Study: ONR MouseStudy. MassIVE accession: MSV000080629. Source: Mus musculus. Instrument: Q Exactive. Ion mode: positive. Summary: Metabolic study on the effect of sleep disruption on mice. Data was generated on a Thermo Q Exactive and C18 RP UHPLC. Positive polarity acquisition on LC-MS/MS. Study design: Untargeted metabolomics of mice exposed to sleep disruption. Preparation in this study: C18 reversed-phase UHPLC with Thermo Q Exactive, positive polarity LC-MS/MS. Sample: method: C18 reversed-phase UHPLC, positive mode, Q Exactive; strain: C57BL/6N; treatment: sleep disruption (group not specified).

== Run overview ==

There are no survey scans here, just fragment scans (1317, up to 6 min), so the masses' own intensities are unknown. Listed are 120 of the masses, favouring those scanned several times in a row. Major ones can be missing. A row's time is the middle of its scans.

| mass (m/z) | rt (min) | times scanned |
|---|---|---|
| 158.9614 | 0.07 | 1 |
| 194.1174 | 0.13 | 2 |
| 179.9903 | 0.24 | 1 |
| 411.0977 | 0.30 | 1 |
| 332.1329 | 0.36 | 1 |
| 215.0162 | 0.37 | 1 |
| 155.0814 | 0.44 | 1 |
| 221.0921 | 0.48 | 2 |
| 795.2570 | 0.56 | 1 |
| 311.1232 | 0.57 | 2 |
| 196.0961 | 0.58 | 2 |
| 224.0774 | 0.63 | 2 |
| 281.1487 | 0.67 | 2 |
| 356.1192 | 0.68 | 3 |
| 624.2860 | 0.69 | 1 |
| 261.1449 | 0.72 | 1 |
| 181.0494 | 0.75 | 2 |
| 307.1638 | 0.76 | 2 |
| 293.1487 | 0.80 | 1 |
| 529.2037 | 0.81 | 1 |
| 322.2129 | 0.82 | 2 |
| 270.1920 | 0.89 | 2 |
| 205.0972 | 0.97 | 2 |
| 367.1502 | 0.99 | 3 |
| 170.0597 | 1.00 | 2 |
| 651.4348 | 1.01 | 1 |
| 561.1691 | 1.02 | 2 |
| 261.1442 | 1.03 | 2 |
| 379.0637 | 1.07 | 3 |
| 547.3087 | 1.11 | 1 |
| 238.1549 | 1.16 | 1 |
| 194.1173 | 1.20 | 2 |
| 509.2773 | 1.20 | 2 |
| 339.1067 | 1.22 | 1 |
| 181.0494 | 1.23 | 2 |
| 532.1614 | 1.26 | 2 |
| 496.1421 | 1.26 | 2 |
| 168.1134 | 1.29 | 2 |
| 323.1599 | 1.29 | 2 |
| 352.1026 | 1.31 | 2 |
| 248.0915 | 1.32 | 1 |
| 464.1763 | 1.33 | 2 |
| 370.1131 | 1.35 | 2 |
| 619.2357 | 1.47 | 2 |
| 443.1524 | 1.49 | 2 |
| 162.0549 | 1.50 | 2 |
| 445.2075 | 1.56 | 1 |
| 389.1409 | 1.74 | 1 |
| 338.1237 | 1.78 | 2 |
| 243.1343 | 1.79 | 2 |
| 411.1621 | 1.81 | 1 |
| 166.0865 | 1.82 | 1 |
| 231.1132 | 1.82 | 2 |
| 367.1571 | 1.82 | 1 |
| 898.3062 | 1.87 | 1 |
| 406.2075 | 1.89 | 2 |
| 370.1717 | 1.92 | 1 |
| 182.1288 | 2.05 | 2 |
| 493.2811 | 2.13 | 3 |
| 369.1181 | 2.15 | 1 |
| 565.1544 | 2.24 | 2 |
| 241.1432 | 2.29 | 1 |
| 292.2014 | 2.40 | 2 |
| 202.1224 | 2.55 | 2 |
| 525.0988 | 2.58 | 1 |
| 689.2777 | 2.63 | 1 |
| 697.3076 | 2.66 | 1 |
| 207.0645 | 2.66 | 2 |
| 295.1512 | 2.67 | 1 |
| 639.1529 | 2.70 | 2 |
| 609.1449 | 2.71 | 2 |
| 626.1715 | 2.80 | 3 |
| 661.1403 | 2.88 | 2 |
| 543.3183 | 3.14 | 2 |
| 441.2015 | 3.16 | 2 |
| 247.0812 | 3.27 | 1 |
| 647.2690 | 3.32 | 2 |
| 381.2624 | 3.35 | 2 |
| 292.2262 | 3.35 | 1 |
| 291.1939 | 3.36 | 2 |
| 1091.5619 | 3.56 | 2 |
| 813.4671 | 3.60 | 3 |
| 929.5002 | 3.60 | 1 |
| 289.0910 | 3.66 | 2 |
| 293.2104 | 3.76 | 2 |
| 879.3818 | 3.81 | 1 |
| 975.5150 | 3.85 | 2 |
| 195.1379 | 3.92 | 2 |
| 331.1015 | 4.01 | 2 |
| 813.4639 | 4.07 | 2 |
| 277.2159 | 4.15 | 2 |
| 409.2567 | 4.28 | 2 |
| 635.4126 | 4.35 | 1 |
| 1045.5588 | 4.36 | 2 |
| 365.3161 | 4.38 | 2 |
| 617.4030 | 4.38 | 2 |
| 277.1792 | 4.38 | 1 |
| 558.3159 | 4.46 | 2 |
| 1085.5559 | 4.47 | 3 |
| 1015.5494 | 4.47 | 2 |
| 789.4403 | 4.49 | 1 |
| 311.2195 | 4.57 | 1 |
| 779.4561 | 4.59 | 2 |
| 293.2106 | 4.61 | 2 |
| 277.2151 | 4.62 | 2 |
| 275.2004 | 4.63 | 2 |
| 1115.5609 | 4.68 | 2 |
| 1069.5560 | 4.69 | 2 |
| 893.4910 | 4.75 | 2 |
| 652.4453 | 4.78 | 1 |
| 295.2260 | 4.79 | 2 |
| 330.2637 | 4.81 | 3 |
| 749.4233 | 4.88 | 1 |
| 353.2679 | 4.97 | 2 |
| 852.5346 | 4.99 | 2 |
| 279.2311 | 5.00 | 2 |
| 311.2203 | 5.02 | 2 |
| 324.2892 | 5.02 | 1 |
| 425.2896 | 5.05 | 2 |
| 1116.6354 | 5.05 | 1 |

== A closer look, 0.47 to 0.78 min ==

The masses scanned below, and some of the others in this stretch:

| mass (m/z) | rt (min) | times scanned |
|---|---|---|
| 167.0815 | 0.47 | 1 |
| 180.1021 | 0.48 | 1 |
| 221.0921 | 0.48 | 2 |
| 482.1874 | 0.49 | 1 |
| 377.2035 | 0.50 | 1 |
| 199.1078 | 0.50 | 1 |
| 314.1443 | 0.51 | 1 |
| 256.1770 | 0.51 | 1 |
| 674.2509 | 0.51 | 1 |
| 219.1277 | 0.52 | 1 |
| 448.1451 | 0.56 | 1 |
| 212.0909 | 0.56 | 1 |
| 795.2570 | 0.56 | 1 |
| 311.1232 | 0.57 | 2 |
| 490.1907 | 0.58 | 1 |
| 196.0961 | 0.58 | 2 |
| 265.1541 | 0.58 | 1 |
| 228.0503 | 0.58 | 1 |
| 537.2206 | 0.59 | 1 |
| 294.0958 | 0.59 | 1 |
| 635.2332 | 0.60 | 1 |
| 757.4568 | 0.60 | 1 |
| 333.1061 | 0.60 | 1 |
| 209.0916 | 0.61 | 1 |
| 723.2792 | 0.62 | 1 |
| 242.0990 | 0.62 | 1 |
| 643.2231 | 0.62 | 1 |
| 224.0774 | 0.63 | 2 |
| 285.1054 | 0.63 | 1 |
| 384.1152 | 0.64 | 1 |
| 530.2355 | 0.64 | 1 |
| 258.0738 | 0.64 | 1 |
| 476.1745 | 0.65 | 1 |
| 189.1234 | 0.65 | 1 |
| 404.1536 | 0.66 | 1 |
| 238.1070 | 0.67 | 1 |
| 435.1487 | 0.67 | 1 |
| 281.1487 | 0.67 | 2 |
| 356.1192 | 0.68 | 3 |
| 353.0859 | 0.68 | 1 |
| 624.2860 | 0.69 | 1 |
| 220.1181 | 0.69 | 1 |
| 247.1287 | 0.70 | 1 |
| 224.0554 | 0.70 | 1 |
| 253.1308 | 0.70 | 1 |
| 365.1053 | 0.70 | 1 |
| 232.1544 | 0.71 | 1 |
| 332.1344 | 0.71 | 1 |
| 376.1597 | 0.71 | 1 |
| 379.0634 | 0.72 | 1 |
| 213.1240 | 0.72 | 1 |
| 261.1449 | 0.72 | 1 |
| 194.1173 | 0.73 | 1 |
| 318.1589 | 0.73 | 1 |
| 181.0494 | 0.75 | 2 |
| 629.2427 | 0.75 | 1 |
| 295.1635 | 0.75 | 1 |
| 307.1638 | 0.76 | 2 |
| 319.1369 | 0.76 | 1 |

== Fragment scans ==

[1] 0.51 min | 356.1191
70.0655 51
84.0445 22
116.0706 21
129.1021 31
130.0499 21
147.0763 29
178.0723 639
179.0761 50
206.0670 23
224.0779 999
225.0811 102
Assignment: Ion C13H18N5O7+, likely [M+H]+ of C13H17N5O7; structure open. (p = 0.97). Likely class: Purine nucleosides.
Assigned peaks:
m/z 70.0655 C4H8N+
m/z 178.0723 C7H8N5O+
m/z 224.0779 C8H10N5O3+
Ranked candidates for C13H17N5O7 [M+H]+:
0.39 CC(Nc1nc(O)c2ncn(C3OC(CO)C(O)C3O)c2n1)C(=O)O
0.04 CC(C(=O)O)C12N=CN(C3OC(CO)C(O)C3O)C1=NC(=N)NC2=O
0.57 not listed

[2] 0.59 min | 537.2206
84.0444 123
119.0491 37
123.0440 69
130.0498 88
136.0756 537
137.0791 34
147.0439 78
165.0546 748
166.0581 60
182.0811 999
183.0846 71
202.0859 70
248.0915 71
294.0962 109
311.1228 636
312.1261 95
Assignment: Small ions: 130.0498 C5H8NO3+, 84.0444 C4H6NO+. No formula scored well. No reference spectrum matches.

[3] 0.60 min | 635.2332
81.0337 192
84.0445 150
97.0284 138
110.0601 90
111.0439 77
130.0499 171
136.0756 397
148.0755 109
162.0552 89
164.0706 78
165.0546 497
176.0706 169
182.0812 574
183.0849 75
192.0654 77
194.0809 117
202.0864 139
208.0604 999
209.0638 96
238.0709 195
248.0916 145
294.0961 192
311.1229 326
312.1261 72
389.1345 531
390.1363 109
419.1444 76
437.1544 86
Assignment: Small ions: 130.0499 C5H8NO3+, 84.0445 C4H6NO+. No formula scored well. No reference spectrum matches.

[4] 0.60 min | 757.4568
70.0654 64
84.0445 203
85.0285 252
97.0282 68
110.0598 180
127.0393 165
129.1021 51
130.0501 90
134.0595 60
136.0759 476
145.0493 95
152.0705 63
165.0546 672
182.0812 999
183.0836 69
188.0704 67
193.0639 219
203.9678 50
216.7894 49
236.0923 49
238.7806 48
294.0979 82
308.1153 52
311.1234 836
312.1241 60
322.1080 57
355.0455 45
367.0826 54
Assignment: Small ions: 136.0759 C8H10NO+, 130.0501 C5H8NO3+, 127.0393 C6H7O3+, 85.0285 C4H5O2+, 84.0445 C4H6NO+, 70.0654 C4H8N+. No formula scored well. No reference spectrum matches.

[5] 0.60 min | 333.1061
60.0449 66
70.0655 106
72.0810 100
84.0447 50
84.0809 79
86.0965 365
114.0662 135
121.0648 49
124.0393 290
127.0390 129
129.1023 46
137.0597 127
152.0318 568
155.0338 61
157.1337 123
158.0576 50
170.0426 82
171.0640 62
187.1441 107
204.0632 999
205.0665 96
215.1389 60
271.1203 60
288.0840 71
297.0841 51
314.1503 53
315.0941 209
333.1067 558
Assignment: Tentatively Glutamyltyrosine, NC(CCC(=O)NC(Cc1ccc(O)cc1)C(=O)O)C(=O)O or a related isomer (C14H18N2O6, [M+Na]+). (p = 0.56). Likely class: Carboxylic acids and derivatives. This scan alone may not settle the call.
Assigned peaks:
m/z 60.0449 C2H6NO+
m/z 70.0655 C4H8N+
m/z 72.0810 C4H10N+
m/z 84.0447 C4H6NO+
m/z 84.0809 C5H10N+
m/z 86.0965 C5H12N+
m/z 121.0648 C8H9O+
m/z 124.0393 C6H6NO2+
m/z 127.0390 C6H7O3+
m/z 129.1023 C6H13N2O+
m/z 137.0597 C8H9O2+
m/z 152.0318 C5H7NNaO3+
m/z 155.0338 C7H7O4+
m/z 158.0576 C8H9NNaO+
m/z 170.0426 C5H9NNaO4+
m/z 204.0632 C9H11NNaO3+
m/z 288.0840 C13H15NNaO5+ (CH3NO lost)
m/z 315.0941 C14H16N2NaO5+ (H2O lost)
m/z 333.1067 precursor
Ranked candidates for C14H18N2O6 [M+Na]+:
0.10 Glutamyltyrosine, NC(CCC(=O)NC(Cc1ccc(O)cc1)C(=O)O)C(=O)O
0.05 NC(CCC(=O)OC(=O)C(N)Cc1ccc(O)cc1)C(=O)O
0.85 not listed

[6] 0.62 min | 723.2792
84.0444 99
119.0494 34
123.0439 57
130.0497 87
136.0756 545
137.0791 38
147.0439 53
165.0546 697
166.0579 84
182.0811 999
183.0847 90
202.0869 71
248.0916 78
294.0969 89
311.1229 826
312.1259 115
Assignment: Small ions: 130.0497 C5H8NO3+, 84.0444 C4H6NO+. No formula scored well. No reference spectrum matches.

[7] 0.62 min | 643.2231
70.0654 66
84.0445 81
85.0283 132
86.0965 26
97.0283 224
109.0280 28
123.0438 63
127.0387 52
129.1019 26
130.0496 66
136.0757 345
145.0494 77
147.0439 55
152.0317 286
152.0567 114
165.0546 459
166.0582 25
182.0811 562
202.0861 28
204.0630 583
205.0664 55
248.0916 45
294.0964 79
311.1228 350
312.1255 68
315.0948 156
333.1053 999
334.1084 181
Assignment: Appears at about the same time as scan 5, and together they fit one molecule, C14H18N2O6, as [M+Na]+ there and [2M+Na]+ here. That would make the ion C28H36N4NaO12+.
Assigned peaks:
m/z 70.0654 C4H8N+
m/z 84.0445 C4H6NO+
m/z 85.0283 C4H5O2+
m/z 97.0283 C5H5O2+
m/z 123.0438 C7H7O2+
m/z 127.0387 C6H7O3+
m/z 130.0496 C5H8NO3+
m/z 136.0757 C8H10NO+
m/z 147.0439 C9H7O2+
m/z 152.0317 C5H7NNaO3+
m/z 165.0546 C9H9O3+
m/z 182.0811 C9H12NO3+
m/z 204.0630 C9H11NNaO3+
m/z 248.0916 C13H14NO4+

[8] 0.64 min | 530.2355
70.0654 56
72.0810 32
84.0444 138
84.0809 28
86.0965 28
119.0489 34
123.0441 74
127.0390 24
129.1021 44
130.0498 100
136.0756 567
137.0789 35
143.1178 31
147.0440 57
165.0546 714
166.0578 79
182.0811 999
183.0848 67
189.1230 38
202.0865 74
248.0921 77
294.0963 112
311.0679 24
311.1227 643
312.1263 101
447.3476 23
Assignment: Small ions: 130.0498 C5H8NO3+, 84.0444 C4H6NO+, 70.0654 C4H8N+. No formula scored well. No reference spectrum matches.

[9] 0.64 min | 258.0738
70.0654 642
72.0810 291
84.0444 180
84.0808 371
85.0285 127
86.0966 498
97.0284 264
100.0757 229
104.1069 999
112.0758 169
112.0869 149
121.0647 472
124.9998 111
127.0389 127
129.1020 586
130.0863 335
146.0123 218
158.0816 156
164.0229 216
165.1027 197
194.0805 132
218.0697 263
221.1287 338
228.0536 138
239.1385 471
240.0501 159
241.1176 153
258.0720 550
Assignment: Ion formula probably C12H13NNaO4+. Another ion of the same compound would help confirm this.

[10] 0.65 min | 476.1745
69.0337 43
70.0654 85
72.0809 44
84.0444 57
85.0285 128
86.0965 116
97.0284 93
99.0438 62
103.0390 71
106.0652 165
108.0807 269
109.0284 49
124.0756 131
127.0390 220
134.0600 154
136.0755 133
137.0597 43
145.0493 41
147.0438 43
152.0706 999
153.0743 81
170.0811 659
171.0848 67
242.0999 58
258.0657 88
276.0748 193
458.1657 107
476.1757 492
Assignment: Tentatively Cc1ncc(COC2OC(COC(=O)CC(C)(O)CC(=O)O)C(O)C(O)C2O)c(CO)c1O or a related isomer (C20H29NO12, [M+H]+). (p = 0.51).
Assigned peaks:
m/z 69.0337 C4H5O+
m/z 70.0654 C4H8N+
m/z 72.0809 C4H10N+
m/z 84.0444 C4H6NO+
m/z 85.0285 C4H5O2+
m/z 86.0965 C5H12N+
m/z 97.0284 C5H5O2+
m/z 99.0438 C5H7O2+
m/z 103.0390 C4H7O3+
m/z 106.0652 C7H8N+
m/z 108.0807 C7H10N+
m/z 109.0284 C6H5O2+
m/z 124.0756 C7H10NO+
m/z 127.0390 C6H7O3+
m/z 134.0600 C8H8NO+
m/z 136.0755 C8H10NO+
m/z 137.0597 C8H9O2+
m/z 145.0493 C6H9O4+
m/z 147.0438 C9H7O2+
m/z 152.0706 C8H10NO2+
m/z 170.0811 C8H12NO3+
m/z 458.1657 C20H28NO11+ (H2O lost)
m/z 476.1757 precursor
Ranked candidates for C20H29NO12 [M+H]+:
0.23 Cc1ncc(COC2OC(COC(=O)CC(C)(O)CC(=O)O)C(O)C(O)C2O)c(CO)c1O
0.77 not listed

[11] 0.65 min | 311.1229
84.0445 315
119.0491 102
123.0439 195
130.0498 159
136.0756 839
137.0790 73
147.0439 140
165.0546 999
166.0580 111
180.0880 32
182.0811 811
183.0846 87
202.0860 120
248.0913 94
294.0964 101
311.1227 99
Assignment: Comes out with scan 5, and together they fit one molecule, C14H18N2O6, as [M+Na]+ there and [M+H]+ here. C14H18N2O6, seen as [M+H]+. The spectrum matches Glutamyltyrosine, NC(CCC(O)=NC(Cc1ccc(O)cc1)C(=O)O)C(=O)O (MSI level 2).
Assigned peaks:
m/z 84.0445 C4H6NO+
m/z 119.0491 C8H7O+
m/z 123.0439 C7H7O2+
m/z 130.0498 C5H8NO3+
m/z 136.0756 C8H10NO+ tyrosine immonium
m/z 147.0439 C9H7O2+
m/z 165.0546 C9H9O3+ (piece *C(Cc1ccc(O)cc1)C(=O)O)
m/z 182.0811 C9H12NO3+
m/z 202.0860 C12H12NO2+
m/z 248.0913 C13H14NO4+ (CH5NO2 lost)
m/z 294.0964 C14H16NO6+ (NH3 lost)
m/z 311.1227 precursor

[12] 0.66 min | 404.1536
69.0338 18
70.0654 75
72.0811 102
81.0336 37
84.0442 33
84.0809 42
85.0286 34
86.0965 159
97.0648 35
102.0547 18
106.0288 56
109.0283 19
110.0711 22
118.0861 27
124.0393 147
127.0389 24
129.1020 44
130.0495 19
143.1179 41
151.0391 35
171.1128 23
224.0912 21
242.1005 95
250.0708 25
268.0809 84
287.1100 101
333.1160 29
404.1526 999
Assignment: Losses from the precursor: C6H10O5 to 242.1005, C6H12O6 to 224.0912. Small ions: 130.0495 C5H8NO3+, 118.0861 C5H12NO2+, 102.0547 C4H8NO2+, 86.0965 C5H12N+, 85.0286 C4H5O2+, 84.0809 C5H10N+, 84.0442 C4H6NO+, 72.0811 C4H10N+, 70.0654 C4H8N+, 69.0338 C4H5O+. No formula scored well. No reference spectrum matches.

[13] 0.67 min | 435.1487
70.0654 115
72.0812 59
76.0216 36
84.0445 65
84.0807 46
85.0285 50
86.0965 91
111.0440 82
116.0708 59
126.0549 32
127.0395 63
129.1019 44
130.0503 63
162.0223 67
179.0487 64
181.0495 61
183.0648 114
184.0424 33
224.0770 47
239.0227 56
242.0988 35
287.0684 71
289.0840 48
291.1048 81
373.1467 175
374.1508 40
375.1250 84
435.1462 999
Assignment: Losses from the precursor: C12H20O10 to 111.0440. Small ions: 130.0503 C5H8NO3+, 127.0395 C6H7O3+, 116.0708 C5H10NO2+, 86.0965 C5H12N+, 85.0285 C4H5O2+, 84.0807 C5H10N+, 84.0445 C4H6NO+, 72.0812 C4H10N+, 70.0654 C4H8N+. No formula scored well. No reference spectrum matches.

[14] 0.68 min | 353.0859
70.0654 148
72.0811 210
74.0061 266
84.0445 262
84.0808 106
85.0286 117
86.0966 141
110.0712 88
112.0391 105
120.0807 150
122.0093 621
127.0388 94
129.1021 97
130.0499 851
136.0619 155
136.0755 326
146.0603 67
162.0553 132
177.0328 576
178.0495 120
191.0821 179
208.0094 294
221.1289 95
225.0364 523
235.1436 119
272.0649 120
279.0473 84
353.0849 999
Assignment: Small ions: 130.0499 C5H8NO3+, 120.0807 C8H10N+, 112.0391 C5H6NO2+, 86.0966 C5H12N+, 85.0286 C4H5O2+, 84.0808 C5H10N+, 84.0445 C4H6NO+, 72.0811 C4H10N+, 70.0654 C4H8N+. Ranked ion formulas (unconfirmed): C10H18N4O8P+, score 0.23. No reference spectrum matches.

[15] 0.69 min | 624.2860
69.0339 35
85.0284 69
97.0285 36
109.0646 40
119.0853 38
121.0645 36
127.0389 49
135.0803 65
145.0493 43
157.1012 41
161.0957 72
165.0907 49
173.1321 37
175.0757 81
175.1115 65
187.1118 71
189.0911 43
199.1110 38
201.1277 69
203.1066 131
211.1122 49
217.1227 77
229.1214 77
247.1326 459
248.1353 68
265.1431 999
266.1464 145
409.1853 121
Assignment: Ion formula probably C27H46NO15+. (p = 0.68).
Assigned peaks:
m/z 85.0284 C4H5O2+
m/z 127.0389 C6H7O3+
m/z 135.0803 C9H11O+
m/z 145.0493 C6H9O4+
m/z 157.1012 C12H13+
m/z 161.0957 C11H13O+
m/z 165.0907 C10H13O2+
m/z 175.0757 C11H11O2+
m/z 175.1115 C12H15O+
m/z 187.1118 C13H15O+
m/z 189.0911 C12H13O2+
m/z 201.1277 C14H17O+
m/z 203.1066 C13H15O2+
m/z 211.1122 C15H15O+
m/z 217.1227 C14H17O2+
m/z 229.1214 C15H17O2+
m/z 247.1326 C15H19O3+
m/z 265.1431 C15H21O4+

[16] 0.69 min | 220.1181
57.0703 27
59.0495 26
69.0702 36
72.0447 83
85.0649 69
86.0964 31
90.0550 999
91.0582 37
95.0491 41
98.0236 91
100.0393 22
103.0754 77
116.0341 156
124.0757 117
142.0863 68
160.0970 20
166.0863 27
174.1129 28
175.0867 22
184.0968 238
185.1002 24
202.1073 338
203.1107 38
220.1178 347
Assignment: pantothenic acid, C9H17NO5, [M+H]+, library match (level 2). SMILES CC(C)(CO)C(O)C(=O)NCCC(=O)O.
Assigned peaks:
m/z 57.0703 C4H9+
m/z 59.0495 C3H7O+
m/z 69.0702 C5H9+
m/z 72.0447 C3H6NO+
m/z 85.0649 C5H9O+
m/z 86.0964 C5H12N+
m/z 90.0550 C3H8NO2+
m/z 95.0491 C6H7O+
m/z 98.0236 C4H4NO2+
m/z 100.0393 C4H6NO2+
m/z 103.0754 C5H11O2+ (piece *C(O)C(C)(C)CO)
m/z 116.0341 C4H6NO3+ (piece *C(=O)NCCC(=O)O)
m/z 124.0757 C7H10NO+
m/z 142.0863 C7H12NO2+ (C2H6O3 lost)
m/z 160.0970 C7H14NO3+ (piece *CNC(=O)C(O)C(C)(C)CO)
m/z 166.0863 C9H12NO2+ (3 H2O lost)
m/z 174.1129 C8H16NO3+ (CH2O2 lost)
m/z 184.0968 C9H14NO3+ (2 H2O lost)
m/z 202.1073 C9H16NO4+ (H2O lost)
m/z 220.1178 precursor

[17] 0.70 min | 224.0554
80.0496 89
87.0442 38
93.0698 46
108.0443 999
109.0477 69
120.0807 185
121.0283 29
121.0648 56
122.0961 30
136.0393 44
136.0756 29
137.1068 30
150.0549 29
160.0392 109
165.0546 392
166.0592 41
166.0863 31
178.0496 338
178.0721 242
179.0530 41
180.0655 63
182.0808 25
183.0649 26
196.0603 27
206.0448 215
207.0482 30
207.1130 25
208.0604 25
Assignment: Ion C10H10NO5+, likely [M+H]+ of C10H9NO5; structure open. (p = 0.72).
Assigned peaks:
m/z 80.0496 C5H6N+
m/z 93.0698 C7H9+
m/z 108.0443 C6H6NO+
m/z 121.0648 C8H9O+
m/z 136.0393 C7H6NO2+ (C3H4O3 lost)
m/z 160.0392 C9H6NO2+ (CH2O2 + H2O lost)
m/z 165.0546 C9H9O3+ (CHNO2 lost)
m/z 178.0496 C9H8NO3+ (CH2O2 lost)
m/z 180.0655 C9H10NO3+ (CO2 lost)
m/z 206.0448 C10H8NO4+ (H2O lost)
Ranked candidates for C10H9NO5 [M+H]+:
0.09 O=Cc1ccc2n1C(CC(=O)O)C(=O)OC2 (in silico)
0.04 O=C1C=CC(=NC(CC(=O)O)C(=O)O)C=C1 (in silico)
0.87 not listed

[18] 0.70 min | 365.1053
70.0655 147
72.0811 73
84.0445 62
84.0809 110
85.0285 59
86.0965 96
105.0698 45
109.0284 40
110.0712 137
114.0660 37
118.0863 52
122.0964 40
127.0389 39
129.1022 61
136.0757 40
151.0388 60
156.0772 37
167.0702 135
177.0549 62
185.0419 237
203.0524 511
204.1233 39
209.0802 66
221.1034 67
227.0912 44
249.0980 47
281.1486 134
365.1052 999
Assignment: Losses from the precursor: C6H10O5 to 203.0524, C6H12O6 to 185.0419. Small ions: 122.0964 C8H12N+, 118.0863 C5H12NO2+, 105.0698 C8H9+, 86.0965 C5H12N+, 85.0285 C4H5O2+, 84.0809 C5H10N+, 84.0445 C4H6NO+, 72.0811 C4H10N+, 70.0655 C4H8N+. No formula scored well. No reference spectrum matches.

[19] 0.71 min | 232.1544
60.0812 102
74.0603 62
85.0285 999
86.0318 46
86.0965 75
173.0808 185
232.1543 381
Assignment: C11H21NO4, seen as [M+H]+: CAR 4:0.
Assigned peaks:
m/z 60.0812 C3H10N+
m/z 85.0285 C4H5O2+
m/z 173.0808 C8H13O4+ (C3H9N lost)
m/z 232.1543 precursor

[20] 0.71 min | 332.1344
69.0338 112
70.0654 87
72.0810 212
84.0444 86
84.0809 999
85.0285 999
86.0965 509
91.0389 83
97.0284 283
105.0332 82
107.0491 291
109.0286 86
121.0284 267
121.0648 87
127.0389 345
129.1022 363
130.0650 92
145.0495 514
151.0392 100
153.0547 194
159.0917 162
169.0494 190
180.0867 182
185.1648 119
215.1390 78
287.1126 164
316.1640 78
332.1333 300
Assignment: Ion formula C14H22NO8+; adduct and structure open. (p = 1.00).
Assigned peaks:
m/z 69.0338 C4H5O+
m/z 85.0285 C4H5O2+
m/z 91.0389 C3H7O3+
m/z 97.0284 C5H5O2+
m/z 105.0332 C7H5O+
m/z 107.0491 C7H7O+
m/z 109.0286 C6H5O2+
m/z 121.0284 C7H5O2+
m/z 121.0648 C8H9O+
m/z 127.0389 C6H7O3+
m/z 145.0495 C6H9O4+
m/z 151.0392 C8H7O3+
m/z 153.0547 C8H9O3+
m/z 169.0494 C8H9O4+
m/z 180.0867 C6H14NO5+
m/z 287.1126 C13H19O7+ (CH3NO lost)
m/z 332.1333 precursor

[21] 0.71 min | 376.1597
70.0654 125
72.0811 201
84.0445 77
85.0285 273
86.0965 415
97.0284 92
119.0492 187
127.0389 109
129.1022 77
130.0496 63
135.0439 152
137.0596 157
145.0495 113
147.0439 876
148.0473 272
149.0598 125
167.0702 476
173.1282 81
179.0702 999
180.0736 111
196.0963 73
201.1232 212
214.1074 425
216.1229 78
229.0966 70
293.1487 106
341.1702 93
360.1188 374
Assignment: Ion formula C16H26NO9+; adduct and structure open. (p = 0.95).
Assigned peaks:
m/z 85.0285 C4H5O2+
m/z 97.0284 C5H5O2+
m/z 119.0492 C8H7O+
m/z 127.0389 C6H7O3+
m/z 135.0439 C8H7O2+
m/z 137.0596 C8H9O2+
m/z 145.0495 C6H9O4+
m/z 147.0439 C9H7O2+
m/z 149.0598 C9H9O2+
m/z 167.0702 C9H11O3+
m/z 179.0702 C10H11O3+
m/z 196.0963 C10H14NO3+
m/z 214.1074 C10H16NO4+
m/z 216.1229 C10H18NO4+

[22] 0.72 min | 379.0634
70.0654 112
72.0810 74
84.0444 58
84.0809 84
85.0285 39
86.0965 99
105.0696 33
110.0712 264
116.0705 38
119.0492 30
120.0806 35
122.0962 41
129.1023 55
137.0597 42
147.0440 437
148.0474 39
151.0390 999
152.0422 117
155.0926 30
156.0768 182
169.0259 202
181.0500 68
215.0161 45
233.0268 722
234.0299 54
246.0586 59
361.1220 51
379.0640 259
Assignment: Small ions: 86.0965 C5H12N+, 84.0809 C5H10N+, 84.0444 C4H6NO+, 72.0810 C4H10N+, 70.0654 C4H8N+. No formula scored well. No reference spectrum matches.

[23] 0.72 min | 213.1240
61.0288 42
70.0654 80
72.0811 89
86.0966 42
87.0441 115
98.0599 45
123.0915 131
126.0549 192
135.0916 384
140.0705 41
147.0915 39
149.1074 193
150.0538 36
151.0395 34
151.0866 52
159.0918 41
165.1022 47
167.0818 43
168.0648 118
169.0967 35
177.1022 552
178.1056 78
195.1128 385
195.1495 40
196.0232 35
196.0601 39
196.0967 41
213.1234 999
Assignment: Ion C10H17N2O3+, likely [M+H]+ of C10H16N2O3; structure open. (p = 0.96).
Assigned peaks:
m/z 61.0288 C2H5O2+
m/z 70.0654 C4H8N+
m/z 72.0811 C4H10N+
m/z 86.0966 C5H12N+
m/z 87.0441 C4H7O2+
m/z 98.0599 C5H8NO+
m/z 123.0915 C7H11N2+ (C3H6O3 lost)
m/z 126.0549 C6H8NO2+ (C4H9NO lost)
m/z 135.0916 C8H11N2+ (C2H6O3 lost)
m/z 140.0705 C7H10NO2+ (C3H7NO lost)
m/z 147.0915 C9H11N2+
m/z 149.1074 C9H13N2+ (CH2O2 + H2O lost)
m/z 151.0866 C8H11N2O+ (C2H6O2 lost)
m/z 159.0918 C10H11N2+ (3 H2O lost)
m/z 165.1022 C9H13N2O+ (CH4O2 lost)
m/z 167.0818 C8H11N2O2+ (C2H6O lost)
m/z 168.0648 C8H10NO3+ (C2H7N lost)
m/z 169.0967 C8H13N2O2+ (C2H4O lost)
m/z 177.1022 C10H13N2O+ (2 H2O lost)
m/z 195.1128 C10H15N2O2+ (H2O lost)
m/z 196.0967 C10H14NO3+ (NH3 lost)
m/z 213.1234 precursor

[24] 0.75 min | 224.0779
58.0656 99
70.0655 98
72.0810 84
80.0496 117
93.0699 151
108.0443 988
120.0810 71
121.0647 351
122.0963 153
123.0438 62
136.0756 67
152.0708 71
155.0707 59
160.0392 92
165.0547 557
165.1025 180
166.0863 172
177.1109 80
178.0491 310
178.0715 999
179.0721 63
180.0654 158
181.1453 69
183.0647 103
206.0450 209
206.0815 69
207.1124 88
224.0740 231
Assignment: Ion formula probably C7H14NO7+. May be an in-source fragment.

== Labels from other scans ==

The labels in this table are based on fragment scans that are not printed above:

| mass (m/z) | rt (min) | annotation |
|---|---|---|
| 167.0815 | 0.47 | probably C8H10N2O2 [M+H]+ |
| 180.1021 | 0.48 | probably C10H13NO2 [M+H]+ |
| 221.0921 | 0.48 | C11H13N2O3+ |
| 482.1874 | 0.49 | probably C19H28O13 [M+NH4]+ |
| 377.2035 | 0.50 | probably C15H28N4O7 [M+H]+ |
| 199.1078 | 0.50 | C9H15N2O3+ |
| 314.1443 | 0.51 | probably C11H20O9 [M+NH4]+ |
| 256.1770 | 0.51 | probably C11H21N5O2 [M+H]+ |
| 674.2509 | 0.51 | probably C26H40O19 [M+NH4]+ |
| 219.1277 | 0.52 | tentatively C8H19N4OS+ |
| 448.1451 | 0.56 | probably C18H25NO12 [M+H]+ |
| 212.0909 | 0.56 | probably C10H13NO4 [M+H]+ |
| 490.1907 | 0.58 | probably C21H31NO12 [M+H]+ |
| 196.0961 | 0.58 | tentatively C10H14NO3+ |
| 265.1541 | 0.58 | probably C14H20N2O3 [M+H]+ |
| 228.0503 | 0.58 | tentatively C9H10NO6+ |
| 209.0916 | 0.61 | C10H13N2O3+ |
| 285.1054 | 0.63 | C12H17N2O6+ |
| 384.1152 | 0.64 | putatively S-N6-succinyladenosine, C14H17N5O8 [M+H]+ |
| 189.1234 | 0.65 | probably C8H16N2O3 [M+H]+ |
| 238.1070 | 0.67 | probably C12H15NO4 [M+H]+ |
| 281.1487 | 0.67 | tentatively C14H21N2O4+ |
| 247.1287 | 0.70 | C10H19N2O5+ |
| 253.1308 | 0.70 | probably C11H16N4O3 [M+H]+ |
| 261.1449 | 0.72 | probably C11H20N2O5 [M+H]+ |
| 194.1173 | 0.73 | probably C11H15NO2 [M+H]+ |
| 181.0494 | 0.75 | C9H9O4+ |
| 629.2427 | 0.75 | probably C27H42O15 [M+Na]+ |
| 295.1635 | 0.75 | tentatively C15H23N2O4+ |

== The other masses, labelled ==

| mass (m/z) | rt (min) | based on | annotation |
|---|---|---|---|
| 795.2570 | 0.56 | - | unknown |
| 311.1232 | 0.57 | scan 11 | putatively Glutamyltyrosine, C14H18N2O6 [M+H]+ |
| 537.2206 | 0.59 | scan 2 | unknown |
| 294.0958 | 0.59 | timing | probably [M+H-NH3]+ of the molecule that gives 311.1232 (putatively Glutamyltyrosine) |
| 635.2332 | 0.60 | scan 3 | unknown |
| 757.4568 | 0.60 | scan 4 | unknown |
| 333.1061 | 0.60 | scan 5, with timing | probably [M+Na]+ of the molecule that gives 311.1232 (putatively Glutamyltyrosine) |
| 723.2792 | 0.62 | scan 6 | unknown |
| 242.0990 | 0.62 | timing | probably [M+Na]+ of the molecule that gives 220.1181 (putatively pantothenic acid) |
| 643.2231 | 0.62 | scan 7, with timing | probably [2M+Na]+ of the molecule that gives 311.1232 (putatively Glutamyltyrosine) |
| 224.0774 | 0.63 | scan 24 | tentatively C7H14NO7+ |
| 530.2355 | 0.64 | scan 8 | unknown |
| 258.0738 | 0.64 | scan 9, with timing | tentatively C12H13NNaO4+, though it may just be [M+K]+ of the molecule that gives 220.1181 (putatively pantothenic acid) |
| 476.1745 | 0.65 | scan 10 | tentatively Cc1ncc(COC2OC(COC(=O)CC(C)(O)CC(=O)O)C(O)C(O)C2O)c(CO)c1O or an isomer, C20H29NO12 [M+H]+ |
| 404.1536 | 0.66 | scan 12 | unknown |
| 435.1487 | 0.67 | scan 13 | unknown |
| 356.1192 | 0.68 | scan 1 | probably C13H17N5O7 [M+H]+ |
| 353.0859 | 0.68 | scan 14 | unknown |
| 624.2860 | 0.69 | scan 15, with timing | probably [M+NH4]+ of the molecule that gives 629.2427 (C27H42O15) |
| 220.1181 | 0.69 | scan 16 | putatively pantothenic acid, C9H17NO5 [M+H]+ |
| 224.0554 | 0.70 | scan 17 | probably C10H9NO5 [M+H]+ |
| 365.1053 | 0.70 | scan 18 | unknown |
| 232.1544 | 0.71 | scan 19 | putatively CAR 4:0, C11H21NO4 [M+H]+ |
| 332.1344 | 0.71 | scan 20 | C14H22NO8+ |
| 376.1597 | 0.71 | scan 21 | C16H26NO9+ |
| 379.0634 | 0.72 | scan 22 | unknown |
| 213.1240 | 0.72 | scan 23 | probably C10H16N2O3 [M+H]+ |
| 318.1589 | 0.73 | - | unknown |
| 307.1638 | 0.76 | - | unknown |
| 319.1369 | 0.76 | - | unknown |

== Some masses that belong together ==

- At 0.57 min, 4 masses probably come from one molecule, putatively Glutamyltyrosine (C14H18N2O6): 311.1232 [M+H]+, 333.1061 [M+Na]+, 643.2231 [2M+Na]+ and 294.0958 [M+H-NH3]+.
- At 0.69 min, 2 masses probably come from one molecule, putatively pantothenic acid (C9H17NO5): 220.1181 [M+H]+ and 242.0990 [M+Na]+.
- At 0.75 min, 2 masses probably come from one molecule, C27H42O15: 629.2427 [M+Na]+ and 624.2860 [M+NH4]+.